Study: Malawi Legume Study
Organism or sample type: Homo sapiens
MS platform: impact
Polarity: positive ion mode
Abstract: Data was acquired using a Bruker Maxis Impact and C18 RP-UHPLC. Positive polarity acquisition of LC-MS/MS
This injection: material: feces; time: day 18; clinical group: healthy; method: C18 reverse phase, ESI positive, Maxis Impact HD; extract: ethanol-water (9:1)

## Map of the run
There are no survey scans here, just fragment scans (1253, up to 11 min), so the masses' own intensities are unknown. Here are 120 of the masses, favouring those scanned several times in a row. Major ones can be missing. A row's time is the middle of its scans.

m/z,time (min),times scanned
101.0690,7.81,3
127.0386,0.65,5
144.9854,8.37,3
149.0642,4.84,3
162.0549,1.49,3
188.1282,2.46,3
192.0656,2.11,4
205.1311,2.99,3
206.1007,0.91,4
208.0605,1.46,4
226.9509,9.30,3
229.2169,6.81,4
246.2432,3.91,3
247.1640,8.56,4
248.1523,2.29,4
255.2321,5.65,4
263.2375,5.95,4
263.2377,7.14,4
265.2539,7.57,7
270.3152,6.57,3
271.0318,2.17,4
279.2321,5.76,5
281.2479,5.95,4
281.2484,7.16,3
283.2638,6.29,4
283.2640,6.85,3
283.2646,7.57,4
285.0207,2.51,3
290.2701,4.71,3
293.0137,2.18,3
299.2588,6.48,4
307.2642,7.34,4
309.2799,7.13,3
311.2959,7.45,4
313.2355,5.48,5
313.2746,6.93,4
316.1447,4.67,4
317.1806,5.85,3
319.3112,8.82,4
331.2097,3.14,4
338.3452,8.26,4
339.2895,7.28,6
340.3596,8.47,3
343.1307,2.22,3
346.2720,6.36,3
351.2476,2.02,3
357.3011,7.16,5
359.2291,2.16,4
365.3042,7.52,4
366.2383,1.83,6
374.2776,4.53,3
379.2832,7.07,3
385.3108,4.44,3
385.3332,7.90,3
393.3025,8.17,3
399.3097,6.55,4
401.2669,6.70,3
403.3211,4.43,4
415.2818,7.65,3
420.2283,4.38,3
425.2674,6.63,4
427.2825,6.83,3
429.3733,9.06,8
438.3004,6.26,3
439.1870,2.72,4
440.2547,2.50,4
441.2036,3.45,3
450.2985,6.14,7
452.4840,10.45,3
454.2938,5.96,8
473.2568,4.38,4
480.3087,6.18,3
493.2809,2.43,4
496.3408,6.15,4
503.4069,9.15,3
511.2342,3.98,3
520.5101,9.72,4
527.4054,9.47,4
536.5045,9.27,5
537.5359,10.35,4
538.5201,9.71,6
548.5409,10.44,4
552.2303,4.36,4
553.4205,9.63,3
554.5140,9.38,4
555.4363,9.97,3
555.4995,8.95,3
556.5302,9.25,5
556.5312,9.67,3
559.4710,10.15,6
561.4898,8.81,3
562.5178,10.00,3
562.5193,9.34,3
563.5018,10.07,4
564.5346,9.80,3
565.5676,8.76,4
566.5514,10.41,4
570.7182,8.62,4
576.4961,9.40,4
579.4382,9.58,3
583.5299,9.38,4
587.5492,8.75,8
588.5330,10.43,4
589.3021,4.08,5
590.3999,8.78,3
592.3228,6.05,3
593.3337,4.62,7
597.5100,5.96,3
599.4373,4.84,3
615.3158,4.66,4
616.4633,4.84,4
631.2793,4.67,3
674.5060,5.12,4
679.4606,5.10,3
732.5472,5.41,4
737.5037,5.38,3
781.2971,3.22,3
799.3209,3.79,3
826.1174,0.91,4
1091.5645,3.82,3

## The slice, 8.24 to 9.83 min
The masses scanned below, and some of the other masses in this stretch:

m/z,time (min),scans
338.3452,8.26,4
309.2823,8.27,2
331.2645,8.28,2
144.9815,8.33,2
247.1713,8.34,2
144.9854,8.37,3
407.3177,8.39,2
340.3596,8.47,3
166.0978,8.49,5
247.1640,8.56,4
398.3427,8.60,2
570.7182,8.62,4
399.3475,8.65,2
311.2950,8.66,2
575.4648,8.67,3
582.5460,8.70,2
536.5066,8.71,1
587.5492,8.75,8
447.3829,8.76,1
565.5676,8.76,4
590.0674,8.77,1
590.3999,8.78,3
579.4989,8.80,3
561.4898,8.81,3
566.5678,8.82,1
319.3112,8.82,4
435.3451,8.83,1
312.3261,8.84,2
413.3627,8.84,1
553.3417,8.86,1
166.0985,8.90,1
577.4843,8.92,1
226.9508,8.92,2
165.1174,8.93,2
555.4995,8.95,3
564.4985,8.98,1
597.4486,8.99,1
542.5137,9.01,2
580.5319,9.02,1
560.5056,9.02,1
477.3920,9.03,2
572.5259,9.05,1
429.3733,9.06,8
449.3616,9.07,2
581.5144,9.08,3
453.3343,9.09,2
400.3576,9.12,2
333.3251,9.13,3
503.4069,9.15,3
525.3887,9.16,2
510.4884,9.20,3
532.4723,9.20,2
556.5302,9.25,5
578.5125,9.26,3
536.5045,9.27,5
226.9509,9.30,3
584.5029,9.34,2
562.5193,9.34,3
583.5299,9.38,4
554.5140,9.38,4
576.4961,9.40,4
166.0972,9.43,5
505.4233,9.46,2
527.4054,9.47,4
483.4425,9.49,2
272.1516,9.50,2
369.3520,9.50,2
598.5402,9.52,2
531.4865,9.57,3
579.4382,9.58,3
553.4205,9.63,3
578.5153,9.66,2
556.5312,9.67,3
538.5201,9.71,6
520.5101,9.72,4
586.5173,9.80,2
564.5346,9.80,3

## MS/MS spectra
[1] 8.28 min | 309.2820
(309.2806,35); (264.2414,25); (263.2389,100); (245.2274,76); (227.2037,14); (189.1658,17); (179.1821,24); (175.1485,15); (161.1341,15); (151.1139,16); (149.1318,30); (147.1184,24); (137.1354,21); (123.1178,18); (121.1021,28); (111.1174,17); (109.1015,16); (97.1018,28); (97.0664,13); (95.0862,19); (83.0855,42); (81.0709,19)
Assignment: Assigned product ions: 263.2389 C18H31O+, 245.2274 C18H29+, 149.1318 C11H17+, 83.0855 C6H11+. Ion C20H37O2+, likely [M+H]+ of C20H36O2; structure open.

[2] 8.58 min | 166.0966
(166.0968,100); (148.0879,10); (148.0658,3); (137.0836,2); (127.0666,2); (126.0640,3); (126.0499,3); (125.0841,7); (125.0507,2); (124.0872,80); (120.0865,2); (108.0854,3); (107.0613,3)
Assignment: Fragments: 148.0879 C8H10N3+, 124.0872 C6H10N3+. Ion C8H12N3O+, likely [M+H]+ of C8H11N3O; structure open.
Possible structures for C8H11N3O [M+H]+ (probability): N-(2,5-dimethylpyrimidin-4-yl)acetamide, CC(=O)Nc1nc(C)ncc1C (in silico), p=8%; N-(2,6-dimethylpyrimidin-4-yl)acetamide, CC(=O)Nc1cc(C)nc(C)n1 (in silico), p=6%; N-(4,6-dimethylpyrimidin-2-yl)acetamide, CC(=O)Nc1nc(C)cc(C)n1, p=6%; not listed, p=80%

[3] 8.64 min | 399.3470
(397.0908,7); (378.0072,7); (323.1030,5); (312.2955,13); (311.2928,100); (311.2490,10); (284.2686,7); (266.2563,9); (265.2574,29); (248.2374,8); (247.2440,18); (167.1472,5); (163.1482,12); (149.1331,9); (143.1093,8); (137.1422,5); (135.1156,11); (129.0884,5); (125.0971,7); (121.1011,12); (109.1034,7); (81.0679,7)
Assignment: Assigned ions: 311.2928 C20H39O2+, 163.1482 C12H19+, 149.1331 C11H17+, 125.0971 C8H13O+, 121.1011 C9H13+. The ion is C24H47O4+.
Possible structures for C24H46O4 [M+H]+ (probability): Dilauroyl peroxide, CCCCCCCCCCCC(=O)OOC(=O)CCCCCCCCCCC, p=25%; 2,2-bis(hydroxymethyl)butyl (Z)-octadec-9-enoate, CCCCCCCCC=CCCCCCCCC(=O)OCC(CC)(CO)CO, p=14%; 1-(2-hydroxypropoxy)propan-2-yl (Z)-octadec-9-enoate, CCCCCCCCC=CCCCCCCCC(=O)OC(C)COCC(C)O, p=7%; 2-(2-ethoxyethoxy)ethyl (Z)-octadec-9-enoate, CCCCCCCCC=CCCCCCCCC(=O)OCCOCCOCC, p=5%; 8-hexanoyloxyoctadecanoic acid, CCCCCCCCCCC(CCCCCCC(=O)O)OC(=O)CCCCC, p=4%; not listed, p=45%

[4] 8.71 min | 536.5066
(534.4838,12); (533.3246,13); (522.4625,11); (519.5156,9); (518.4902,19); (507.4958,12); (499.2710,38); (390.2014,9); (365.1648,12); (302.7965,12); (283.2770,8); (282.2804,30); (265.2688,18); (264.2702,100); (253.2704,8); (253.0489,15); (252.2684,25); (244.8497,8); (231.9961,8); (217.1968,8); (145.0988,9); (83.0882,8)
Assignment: Assigned ions: 282.2804 C18H36NO+, 264.2702 C18H34N+. [M+H]+ of Cer 18:1;O2/16:1, C34H65NO3 (rule-based lipid annotation).

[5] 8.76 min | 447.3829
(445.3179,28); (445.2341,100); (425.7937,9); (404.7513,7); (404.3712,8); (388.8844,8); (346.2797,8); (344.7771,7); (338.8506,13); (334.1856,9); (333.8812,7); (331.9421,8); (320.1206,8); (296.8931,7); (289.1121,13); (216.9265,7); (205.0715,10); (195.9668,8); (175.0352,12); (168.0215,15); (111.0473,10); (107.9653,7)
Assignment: Best ion formula, uncertain: C29H51O3+. A better scan would help confirm this.

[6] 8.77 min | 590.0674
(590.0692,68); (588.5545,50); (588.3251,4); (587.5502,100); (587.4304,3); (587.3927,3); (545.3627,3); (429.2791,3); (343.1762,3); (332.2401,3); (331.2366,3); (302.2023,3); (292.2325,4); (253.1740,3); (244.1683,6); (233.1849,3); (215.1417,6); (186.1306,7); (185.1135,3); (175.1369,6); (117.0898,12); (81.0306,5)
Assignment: Reads as inorganic or metal-containing ion. A better scan would help confirm this.

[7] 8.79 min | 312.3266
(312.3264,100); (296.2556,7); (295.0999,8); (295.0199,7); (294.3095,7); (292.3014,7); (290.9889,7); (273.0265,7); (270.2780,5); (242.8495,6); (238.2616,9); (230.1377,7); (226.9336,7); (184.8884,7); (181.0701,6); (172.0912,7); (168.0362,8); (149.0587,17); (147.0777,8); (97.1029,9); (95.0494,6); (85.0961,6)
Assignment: Best ion formula, uncertain: C20H42NO+. A better scan would help confirm this.

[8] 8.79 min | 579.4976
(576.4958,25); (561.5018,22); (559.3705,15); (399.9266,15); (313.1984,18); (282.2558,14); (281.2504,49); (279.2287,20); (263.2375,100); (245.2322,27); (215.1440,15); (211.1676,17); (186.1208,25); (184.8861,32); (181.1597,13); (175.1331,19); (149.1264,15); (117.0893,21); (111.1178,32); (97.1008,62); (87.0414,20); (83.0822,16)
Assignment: Assigned ions: 263.2375 C18H31O+, 111.1178 C8H15+, 97.1008 C7H13+. The ion is C36H67O5+. Some main peaks are unassigned, so the spectrum may be mixed.

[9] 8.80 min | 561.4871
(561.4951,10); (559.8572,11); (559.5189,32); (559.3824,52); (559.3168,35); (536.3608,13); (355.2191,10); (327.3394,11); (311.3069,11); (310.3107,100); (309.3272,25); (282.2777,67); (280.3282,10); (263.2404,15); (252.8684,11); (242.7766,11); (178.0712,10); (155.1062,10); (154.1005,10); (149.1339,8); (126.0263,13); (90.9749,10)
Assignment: Best ion formula, uncertain: C36H65O4+. A better scan would help confirm this. Some main peaks are unassigned, so the spectrum may be mixed.

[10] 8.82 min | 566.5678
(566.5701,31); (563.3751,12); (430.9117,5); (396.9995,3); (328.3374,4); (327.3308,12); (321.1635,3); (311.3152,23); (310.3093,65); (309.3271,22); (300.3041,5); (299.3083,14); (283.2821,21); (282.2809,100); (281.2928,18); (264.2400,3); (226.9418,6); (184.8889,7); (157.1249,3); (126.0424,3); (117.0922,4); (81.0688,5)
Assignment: Tentatively N-[2-(hexadecanoylamino)ethyl]octadecanamide, CCCCCCCCCCCCCCCCCC(=O)NCCNC(=O)CCCCCCCCCCCCCCC or a related isomer (C36H72N2O2, [M+H]+). The selected precursor is its M+1 isotope peak.

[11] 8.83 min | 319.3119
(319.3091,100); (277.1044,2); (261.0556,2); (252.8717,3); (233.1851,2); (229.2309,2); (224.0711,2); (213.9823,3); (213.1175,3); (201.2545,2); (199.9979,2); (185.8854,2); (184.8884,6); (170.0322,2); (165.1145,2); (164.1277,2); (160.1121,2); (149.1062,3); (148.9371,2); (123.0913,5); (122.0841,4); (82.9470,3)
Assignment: The ion is C21H39N2+. A better scan would help confirm this.

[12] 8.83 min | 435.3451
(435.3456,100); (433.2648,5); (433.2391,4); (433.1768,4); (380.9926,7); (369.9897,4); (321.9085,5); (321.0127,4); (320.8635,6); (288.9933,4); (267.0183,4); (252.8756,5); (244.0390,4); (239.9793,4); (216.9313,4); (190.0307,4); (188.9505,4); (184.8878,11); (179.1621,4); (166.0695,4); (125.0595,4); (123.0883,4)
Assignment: Best ion formula, uncertain: C25H48NaO4+. This ion alone may not settle the call.

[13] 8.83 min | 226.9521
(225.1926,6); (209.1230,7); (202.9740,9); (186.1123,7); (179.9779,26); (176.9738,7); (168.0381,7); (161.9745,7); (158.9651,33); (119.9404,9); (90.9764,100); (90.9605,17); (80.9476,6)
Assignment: Reads as salt cluster ion.

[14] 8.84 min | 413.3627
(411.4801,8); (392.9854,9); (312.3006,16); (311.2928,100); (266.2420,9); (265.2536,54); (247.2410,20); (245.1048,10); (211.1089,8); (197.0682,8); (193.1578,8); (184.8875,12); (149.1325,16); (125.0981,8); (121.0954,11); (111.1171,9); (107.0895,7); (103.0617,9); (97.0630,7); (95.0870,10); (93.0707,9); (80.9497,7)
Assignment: Best ion formula, uncertain: C25H49O4+.
Possible structures for C25H48O4 [M+H]+ (probability): 2-acetyloxy-21-methyldocosanoic acid, CC(=O)OC(CCCCCCCCCCCCCCCCCCC(C)C)C(=O)O, p=5%; 8-heptadecan-9-yloxy-8-oxooctanoic acid, CCCCCCCCC(CCCCCCCC)OC(=O)CCCCCCC(=O)O, p=3%; 5-icosoxy-5-oxopentanoic acid, CCCCCCCCCCCCCCCCCCCCOC(=O)CCCC(=O)O, p=3%; not listed, p=89%

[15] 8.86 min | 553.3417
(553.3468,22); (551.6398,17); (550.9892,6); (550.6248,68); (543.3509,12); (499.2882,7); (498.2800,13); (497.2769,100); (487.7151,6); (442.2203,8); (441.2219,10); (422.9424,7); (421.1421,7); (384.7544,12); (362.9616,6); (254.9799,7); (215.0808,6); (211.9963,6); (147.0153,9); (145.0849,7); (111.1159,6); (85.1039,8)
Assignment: Neutral losses: C4H8 to 497.2769. Low-mass fragments fit 111.1159 C8H15+.

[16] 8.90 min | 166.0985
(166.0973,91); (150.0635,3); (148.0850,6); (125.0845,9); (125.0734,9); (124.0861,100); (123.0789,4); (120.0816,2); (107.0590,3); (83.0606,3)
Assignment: Ion C8H12N3O+, likely [M+H]+ of C8H11N3O; structure open.
Possible structures for C8H11N3O [M+H]+ (probability): N-(2,5-dimethylpyrimidin-4-yl)acetamide, CC(=O)Nc1nc(C)ncc1C (in silico), p=9%; CC(=O)Nc1cnc(C)nc1C (in silico), p=4%; CC(=O)Nc1nc(C)cnc1C (in silico), p=4%; not listed, p=83%

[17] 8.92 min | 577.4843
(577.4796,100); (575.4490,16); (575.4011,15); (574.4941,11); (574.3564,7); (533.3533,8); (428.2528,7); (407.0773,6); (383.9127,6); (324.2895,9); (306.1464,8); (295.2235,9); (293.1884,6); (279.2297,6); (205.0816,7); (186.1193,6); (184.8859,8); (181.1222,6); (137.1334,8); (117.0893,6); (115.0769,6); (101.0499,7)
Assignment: Best ion formula, uncertain: C34H66NaO5+. A better scan would help confirm this.

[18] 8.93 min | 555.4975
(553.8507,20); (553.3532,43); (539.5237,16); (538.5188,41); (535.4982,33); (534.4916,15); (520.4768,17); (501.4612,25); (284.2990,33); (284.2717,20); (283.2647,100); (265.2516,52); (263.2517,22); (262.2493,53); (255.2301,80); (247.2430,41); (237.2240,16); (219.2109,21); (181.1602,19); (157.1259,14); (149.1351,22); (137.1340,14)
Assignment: Assigned product ions: 283.2647 C18H35O2+, 265.2516 C18H33O+, 247.2430 C18H31+, 219.2109 C16H27+. Best ion formula, uncertain: C34H67O5+.

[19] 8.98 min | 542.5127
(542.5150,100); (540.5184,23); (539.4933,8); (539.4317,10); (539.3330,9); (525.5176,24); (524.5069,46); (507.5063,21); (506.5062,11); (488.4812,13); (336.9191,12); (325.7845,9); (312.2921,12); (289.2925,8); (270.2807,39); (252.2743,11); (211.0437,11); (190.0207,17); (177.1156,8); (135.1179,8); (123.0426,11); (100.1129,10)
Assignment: Neutral losses: 3 H2O to 488.4812. Fragment formulas: 524.5069 C33H66NO3+, 270.2807 C17H36NO+. Best ion formula, uncertain: C33H68NO4+.

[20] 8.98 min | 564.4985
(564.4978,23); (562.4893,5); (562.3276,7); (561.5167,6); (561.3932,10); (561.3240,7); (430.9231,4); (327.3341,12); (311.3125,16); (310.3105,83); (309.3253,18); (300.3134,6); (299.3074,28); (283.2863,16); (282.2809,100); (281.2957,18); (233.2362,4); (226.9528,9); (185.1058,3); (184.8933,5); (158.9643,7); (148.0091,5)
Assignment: Tentatively the lipid Cer 33:0;O3 (C33H67NO4, [M+Na]+). This ion alone may not settle the call.

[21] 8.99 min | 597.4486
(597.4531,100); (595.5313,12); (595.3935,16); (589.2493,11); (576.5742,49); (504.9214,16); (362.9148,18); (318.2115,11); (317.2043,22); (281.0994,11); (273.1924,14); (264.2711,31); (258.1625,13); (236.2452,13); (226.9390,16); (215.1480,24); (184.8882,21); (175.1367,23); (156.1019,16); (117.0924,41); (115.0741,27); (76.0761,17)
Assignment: Best ion formula, uncertain: C36H62NaO5+. This ion alone may not settle the call. Some main peaks are unassigned, so the spectrum may be mixed.

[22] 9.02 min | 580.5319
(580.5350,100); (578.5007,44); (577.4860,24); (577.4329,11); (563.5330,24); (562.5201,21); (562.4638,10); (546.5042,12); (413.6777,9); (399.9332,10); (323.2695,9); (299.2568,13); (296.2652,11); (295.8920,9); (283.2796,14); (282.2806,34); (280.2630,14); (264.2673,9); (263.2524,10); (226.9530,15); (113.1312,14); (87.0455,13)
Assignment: Neutral losses: H2O to 562.5201. Assigned ions: 562.5201 C36H68NO3+, 282.2806 C18H36NO+. Best ion formula, uncertain: C36H70NO4+.

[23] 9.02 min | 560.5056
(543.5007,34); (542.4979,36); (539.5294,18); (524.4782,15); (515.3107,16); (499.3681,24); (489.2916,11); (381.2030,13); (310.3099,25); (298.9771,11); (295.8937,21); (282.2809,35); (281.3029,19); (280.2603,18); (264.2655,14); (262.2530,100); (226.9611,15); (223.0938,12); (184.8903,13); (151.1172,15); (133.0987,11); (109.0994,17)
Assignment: Peaks explained: 310.3099 C20H40NO+, 282.2809 C18H36NO+, 262.2530 C18H32N+. Tentatively the lipid Cer 36:4;O2 (C36H65NO3, [M+H]+).

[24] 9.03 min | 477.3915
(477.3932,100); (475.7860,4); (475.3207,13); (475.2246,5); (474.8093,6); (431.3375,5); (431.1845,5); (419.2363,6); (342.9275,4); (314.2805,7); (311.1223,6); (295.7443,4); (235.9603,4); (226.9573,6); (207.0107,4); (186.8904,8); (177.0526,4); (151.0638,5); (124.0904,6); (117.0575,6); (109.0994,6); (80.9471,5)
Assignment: Best ion formula, uncertain: C28H54NaO4+. This ion alone may not settle the call.

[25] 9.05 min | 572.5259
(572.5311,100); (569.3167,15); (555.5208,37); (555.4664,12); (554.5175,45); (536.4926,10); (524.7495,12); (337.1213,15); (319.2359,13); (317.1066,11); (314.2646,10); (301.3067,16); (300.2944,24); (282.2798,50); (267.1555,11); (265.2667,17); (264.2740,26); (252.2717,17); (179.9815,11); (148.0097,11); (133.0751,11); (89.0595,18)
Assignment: Neutral losses: H2O to 554.5175. Candidate ion formulas, none certain: C34H70NO5+ 0.78. Top candidate: [M+H]+ of C34H69NO5. Assuming C34H70NO5+: fragment formulas: 554.5175 C34H68NO4+, 282.2798 C18H36NO+.

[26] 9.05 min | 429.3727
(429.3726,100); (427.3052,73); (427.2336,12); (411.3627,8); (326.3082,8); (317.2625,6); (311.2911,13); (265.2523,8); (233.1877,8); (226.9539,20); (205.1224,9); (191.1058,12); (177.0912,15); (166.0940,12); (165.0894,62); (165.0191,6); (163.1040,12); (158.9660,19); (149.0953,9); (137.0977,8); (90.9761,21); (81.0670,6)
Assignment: Neutral losses: H2O to 411.3627. Best ion formula, uncertain: C29H49O2+.

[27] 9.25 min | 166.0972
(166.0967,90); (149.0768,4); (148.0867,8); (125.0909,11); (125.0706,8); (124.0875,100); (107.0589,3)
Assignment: Assigned ions: 148.0867 C8H10N3+, 125.0706 C6H9N2O+, 124.0875 C6H10N3+. Ion C8H12N3O+, likely [M+H]+ of C8H11N3O; structure open. Class: Organonitrogen compounds.
Possible structures for C8H11N3O [M+H]+ (probability): N-(4,6-dimethylpyrimidin-2-yl)acetamide, CC(=O)Nc1nc(C)cc(C)n1, p=5%; N-(2,5-dimethylpyrimidin-4-yl)acetamide, CC(=O)Nc1nc(C)ncc1C (in silico), p=5%; not listed, p=90%

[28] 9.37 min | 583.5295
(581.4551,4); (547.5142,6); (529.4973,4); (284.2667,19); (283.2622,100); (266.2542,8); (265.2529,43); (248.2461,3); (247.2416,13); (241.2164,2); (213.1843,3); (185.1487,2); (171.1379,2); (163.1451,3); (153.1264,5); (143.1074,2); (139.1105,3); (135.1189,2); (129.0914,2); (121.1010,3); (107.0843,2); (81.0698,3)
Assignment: Peaks explained: 283.2622 C18H35O2+, 265.2529 C18H33O+. Ion C36H71O5+, likely [M+H]+ of C36H70O5; structure open.
Possible structures for C36H70O5 [M+H]+ (probability): 12-(12-hydroxyoctadecanoyloxy)octadecanoic acid, CCCCCCC(O)CCCCCCCCCCC(=O)OC(CCCCCC)CCCCCCCCCCC(=O)O, p=13%; 12-(7-hydroxyoctadecanoyloxy)octadecanoic acid, CCCCCCCCCCCC(O)CCCCCC(=O)OC(CCCCCC)CCCCCCCCCCC(=O)O, p=6%; not listed, p=81%

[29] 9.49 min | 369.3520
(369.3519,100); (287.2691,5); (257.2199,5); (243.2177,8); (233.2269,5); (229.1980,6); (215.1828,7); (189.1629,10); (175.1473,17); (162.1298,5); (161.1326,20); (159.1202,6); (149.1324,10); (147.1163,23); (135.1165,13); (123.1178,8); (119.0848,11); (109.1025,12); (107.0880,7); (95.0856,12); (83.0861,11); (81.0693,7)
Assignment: Assigned product ions: 161.1326 C12H17+, 147.1163 C11H15+. The ion is C27H45+.

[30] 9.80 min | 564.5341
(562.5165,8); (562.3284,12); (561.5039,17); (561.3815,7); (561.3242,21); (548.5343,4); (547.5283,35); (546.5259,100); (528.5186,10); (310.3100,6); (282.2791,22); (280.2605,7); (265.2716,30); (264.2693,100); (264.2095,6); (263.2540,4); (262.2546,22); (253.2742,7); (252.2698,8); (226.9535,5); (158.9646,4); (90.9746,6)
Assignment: Fragments: 546.5259 C36H68NO2+, 264.2693 C18H34N+. The fragments point to ceramide: Cer 18:1;O2/18:1, C36H69NO3, [M+H]+.

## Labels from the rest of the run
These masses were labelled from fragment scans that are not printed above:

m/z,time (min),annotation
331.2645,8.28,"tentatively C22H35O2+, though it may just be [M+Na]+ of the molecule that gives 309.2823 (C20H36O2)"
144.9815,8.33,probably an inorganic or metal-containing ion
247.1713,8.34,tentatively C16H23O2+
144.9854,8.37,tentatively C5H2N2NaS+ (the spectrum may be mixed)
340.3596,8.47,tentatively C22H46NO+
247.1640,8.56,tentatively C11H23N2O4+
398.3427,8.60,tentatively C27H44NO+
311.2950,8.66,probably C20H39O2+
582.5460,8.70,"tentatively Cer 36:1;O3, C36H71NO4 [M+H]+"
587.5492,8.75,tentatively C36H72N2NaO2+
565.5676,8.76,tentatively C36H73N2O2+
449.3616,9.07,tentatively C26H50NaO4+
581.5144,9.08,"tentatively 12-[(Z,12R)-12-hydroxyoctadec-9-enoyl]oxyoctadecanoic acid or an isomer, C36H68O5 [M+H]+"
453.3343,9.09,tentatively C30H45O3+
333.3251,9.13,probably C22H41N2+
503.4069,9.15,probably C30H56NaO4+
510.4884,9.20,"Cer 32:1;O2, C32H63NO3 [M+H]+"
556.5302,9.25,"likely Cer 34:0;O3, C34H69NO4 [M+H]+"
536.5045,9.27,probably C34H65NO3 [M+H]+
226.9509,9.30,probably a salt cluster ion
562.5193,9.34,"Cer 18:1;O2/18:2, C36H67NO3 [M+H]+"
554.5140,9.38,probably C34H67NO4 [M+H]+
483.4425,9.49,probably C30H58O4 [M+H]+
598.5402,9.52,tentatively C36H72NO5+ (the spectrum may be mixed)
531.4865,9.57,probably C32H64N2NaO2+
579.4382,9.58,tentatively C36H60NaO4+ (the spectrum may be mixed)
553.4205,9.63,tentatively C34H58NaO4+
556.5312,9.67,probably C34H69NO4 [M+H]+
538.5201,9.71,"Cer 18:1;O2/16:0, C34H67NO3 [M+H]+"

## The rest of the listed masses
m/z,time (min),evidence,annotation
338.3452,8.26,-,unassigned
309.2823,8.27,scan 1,probably C20H36O2 [M+H]+
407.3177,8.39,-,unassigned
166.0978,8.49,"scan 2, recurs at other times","probably C8H11N3O [M+H]+ (perhaps background, or a peak's tail)"
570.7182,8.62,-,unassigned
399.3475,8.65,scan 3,C24H47O4+
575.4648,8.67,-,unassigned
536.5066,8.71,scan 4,"Cer 18:1;O2/16:1, C34H65NO3 [M+H]+"
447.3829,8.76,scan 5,tentatively C29H51O3+
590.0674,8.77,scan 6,probably an inorganic or metal-containing ion
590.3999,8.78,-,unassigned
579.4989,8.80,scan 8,probably C36H67O5+ (the spectrum may be mixed)
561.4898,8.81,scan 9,tentatively C36H65O4+ (the spectrum may be mixed)
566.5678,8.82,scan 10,perhaps an isotope peak of C36H73N2O2+
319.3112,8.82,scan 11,probably C21H39N2+
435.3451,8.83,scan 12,tentatively C25H48NaO4+
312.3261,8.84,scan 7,tentatively C20H42NO+
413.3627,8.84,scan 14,tentatively C25H49O4+
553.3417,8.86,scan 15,unassigned
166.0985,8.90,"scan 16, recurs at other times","probably C8H11N3O [M+H]+ (perhaps background, or a peak's tail)"
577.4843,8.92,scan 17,tentatively C34H66NaO5+
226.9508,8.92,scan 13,probably a salt cluster ion
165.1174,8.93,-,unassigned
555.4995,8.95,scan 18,tentatively C34H67O5+
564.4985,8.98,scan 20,"tentatively Cer 33:0;O3, C33H67NO4 [M+Na]+"
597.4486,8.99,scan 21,tentatively C36H62NaO5+ (the spectrum may be mixed)
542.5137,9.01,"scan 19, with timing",probably [M+H]+ of the molecule that gives 564.4985 (tentatively Cer 33:0;O3)
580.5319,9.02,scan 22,tentatively C36H70NO4+
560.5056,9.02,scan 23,"tentatively Cer 36:4;O2, C36H65NO3 [M+H]+"
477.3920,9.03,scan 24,tentatively C28H54NaO4+
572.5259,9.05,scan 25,unassigned
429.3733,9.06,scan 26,tentatively C29H49O2+
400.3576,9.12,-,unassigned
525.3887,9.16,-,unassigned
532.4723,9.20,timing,probably [M+Na]+ of the molecule that gives 510.4884 (Cer 32:1;O2)
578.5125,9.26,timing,probably [M+Na]+ of the molecule that gives 556.5302 (likely Cer 34:0;O3)
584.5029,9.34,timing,probably [M+Na]+ of the molecule that gives 562.5193 (Cer 18:1;O2/18:2)
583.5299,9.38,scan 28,probably C36H70O5 [M+H]+
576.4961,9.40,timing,probably [M+Na]+ of the molecule that gives 554.5140 (C34H67NO4)
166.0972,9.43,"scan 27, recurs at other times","probably C8H11N3O [M+H]+ (perhaps background, or a peak's tail)"
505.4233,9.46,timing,probably [M+Na]+ of the molecule that gives 483.4425 (C30H58O4)
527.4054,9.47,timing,probably [M+2Na-H]+ of the molecule that gives 483.4425 (C30H58O4)
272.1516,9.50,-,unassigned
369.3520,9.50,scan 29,C27H45+
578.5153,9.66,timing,probably [M+Na]+ of the molecule that gives 556.5312 (C34H69NO4)
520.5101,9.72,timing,probably [M+H-H2O]+ of the molecule that gives 538.5201 (Cer 18:1;O2/16:0)
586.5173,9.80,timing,probably [M+Na]+ of the molecule that gives 564.5346 (Cer 18:1;O2/18:1)
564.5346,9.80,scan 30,"Cer 18:1;O2/18:1, C36H69NO3 [M+H]+"

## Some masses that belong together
- At 8.98 min, 2 masses probably come from one molecule, tentatively Cer 33:0;O3 (C33H67NO4): 564.4985 [M+Na]+ and 542.5137 [M+H]+.
- At 9.20 min, 2 masses probably come from one molecule, Cer 32:1;O2 (C32H63NO3): 510.4884 [M+H]+ and 532.4723 [M+Na]+.
- At 9.25 min, 2 masses probably come from one molecule, likely Cer 34:0;O3 (C34H69NO4): 556.5302 [M+H]+ and 578.5125 [M+Na]+.
- At 9.34 min, 2 masses probably come from one molecule, Cer 18:1;O2/18:2 (C36H67NO3): 562.5193 [M+H]+ and 584.5029 [M+Na]+.
- At 9.38 min, 2 masses probably come from one molecule, C34H67NO4: 554.5140 [M+H]+ and 576.4961 [M+Na]+.
- At 9.49 min, 3 masses probably come from one molecule, C30H58O4: 483.4425 [M+H]+, 505.4233 [M+Na]+ and 527.4054 [M+2Na-H]+.
- At 9.67 min, 2 masses probably come from one molecule, C34H69NO4: 556.5312 [M+H]+ and 578.5153 [M+Na]+.
- At 9.71 min, 2 masses probably come from one molecule, Cer 18:1;O2/16:0 (C34H67NO3): 538.5201 [M+H]+ and 520.5101 [M+H-H2O]+.
- At 9.80 min, 2 masses probably come from one molecule, Cer 18:1;O2/18:1 (C36H69NO3): 564.5346 [M+H]+ and 586.5173 [M+Na]+.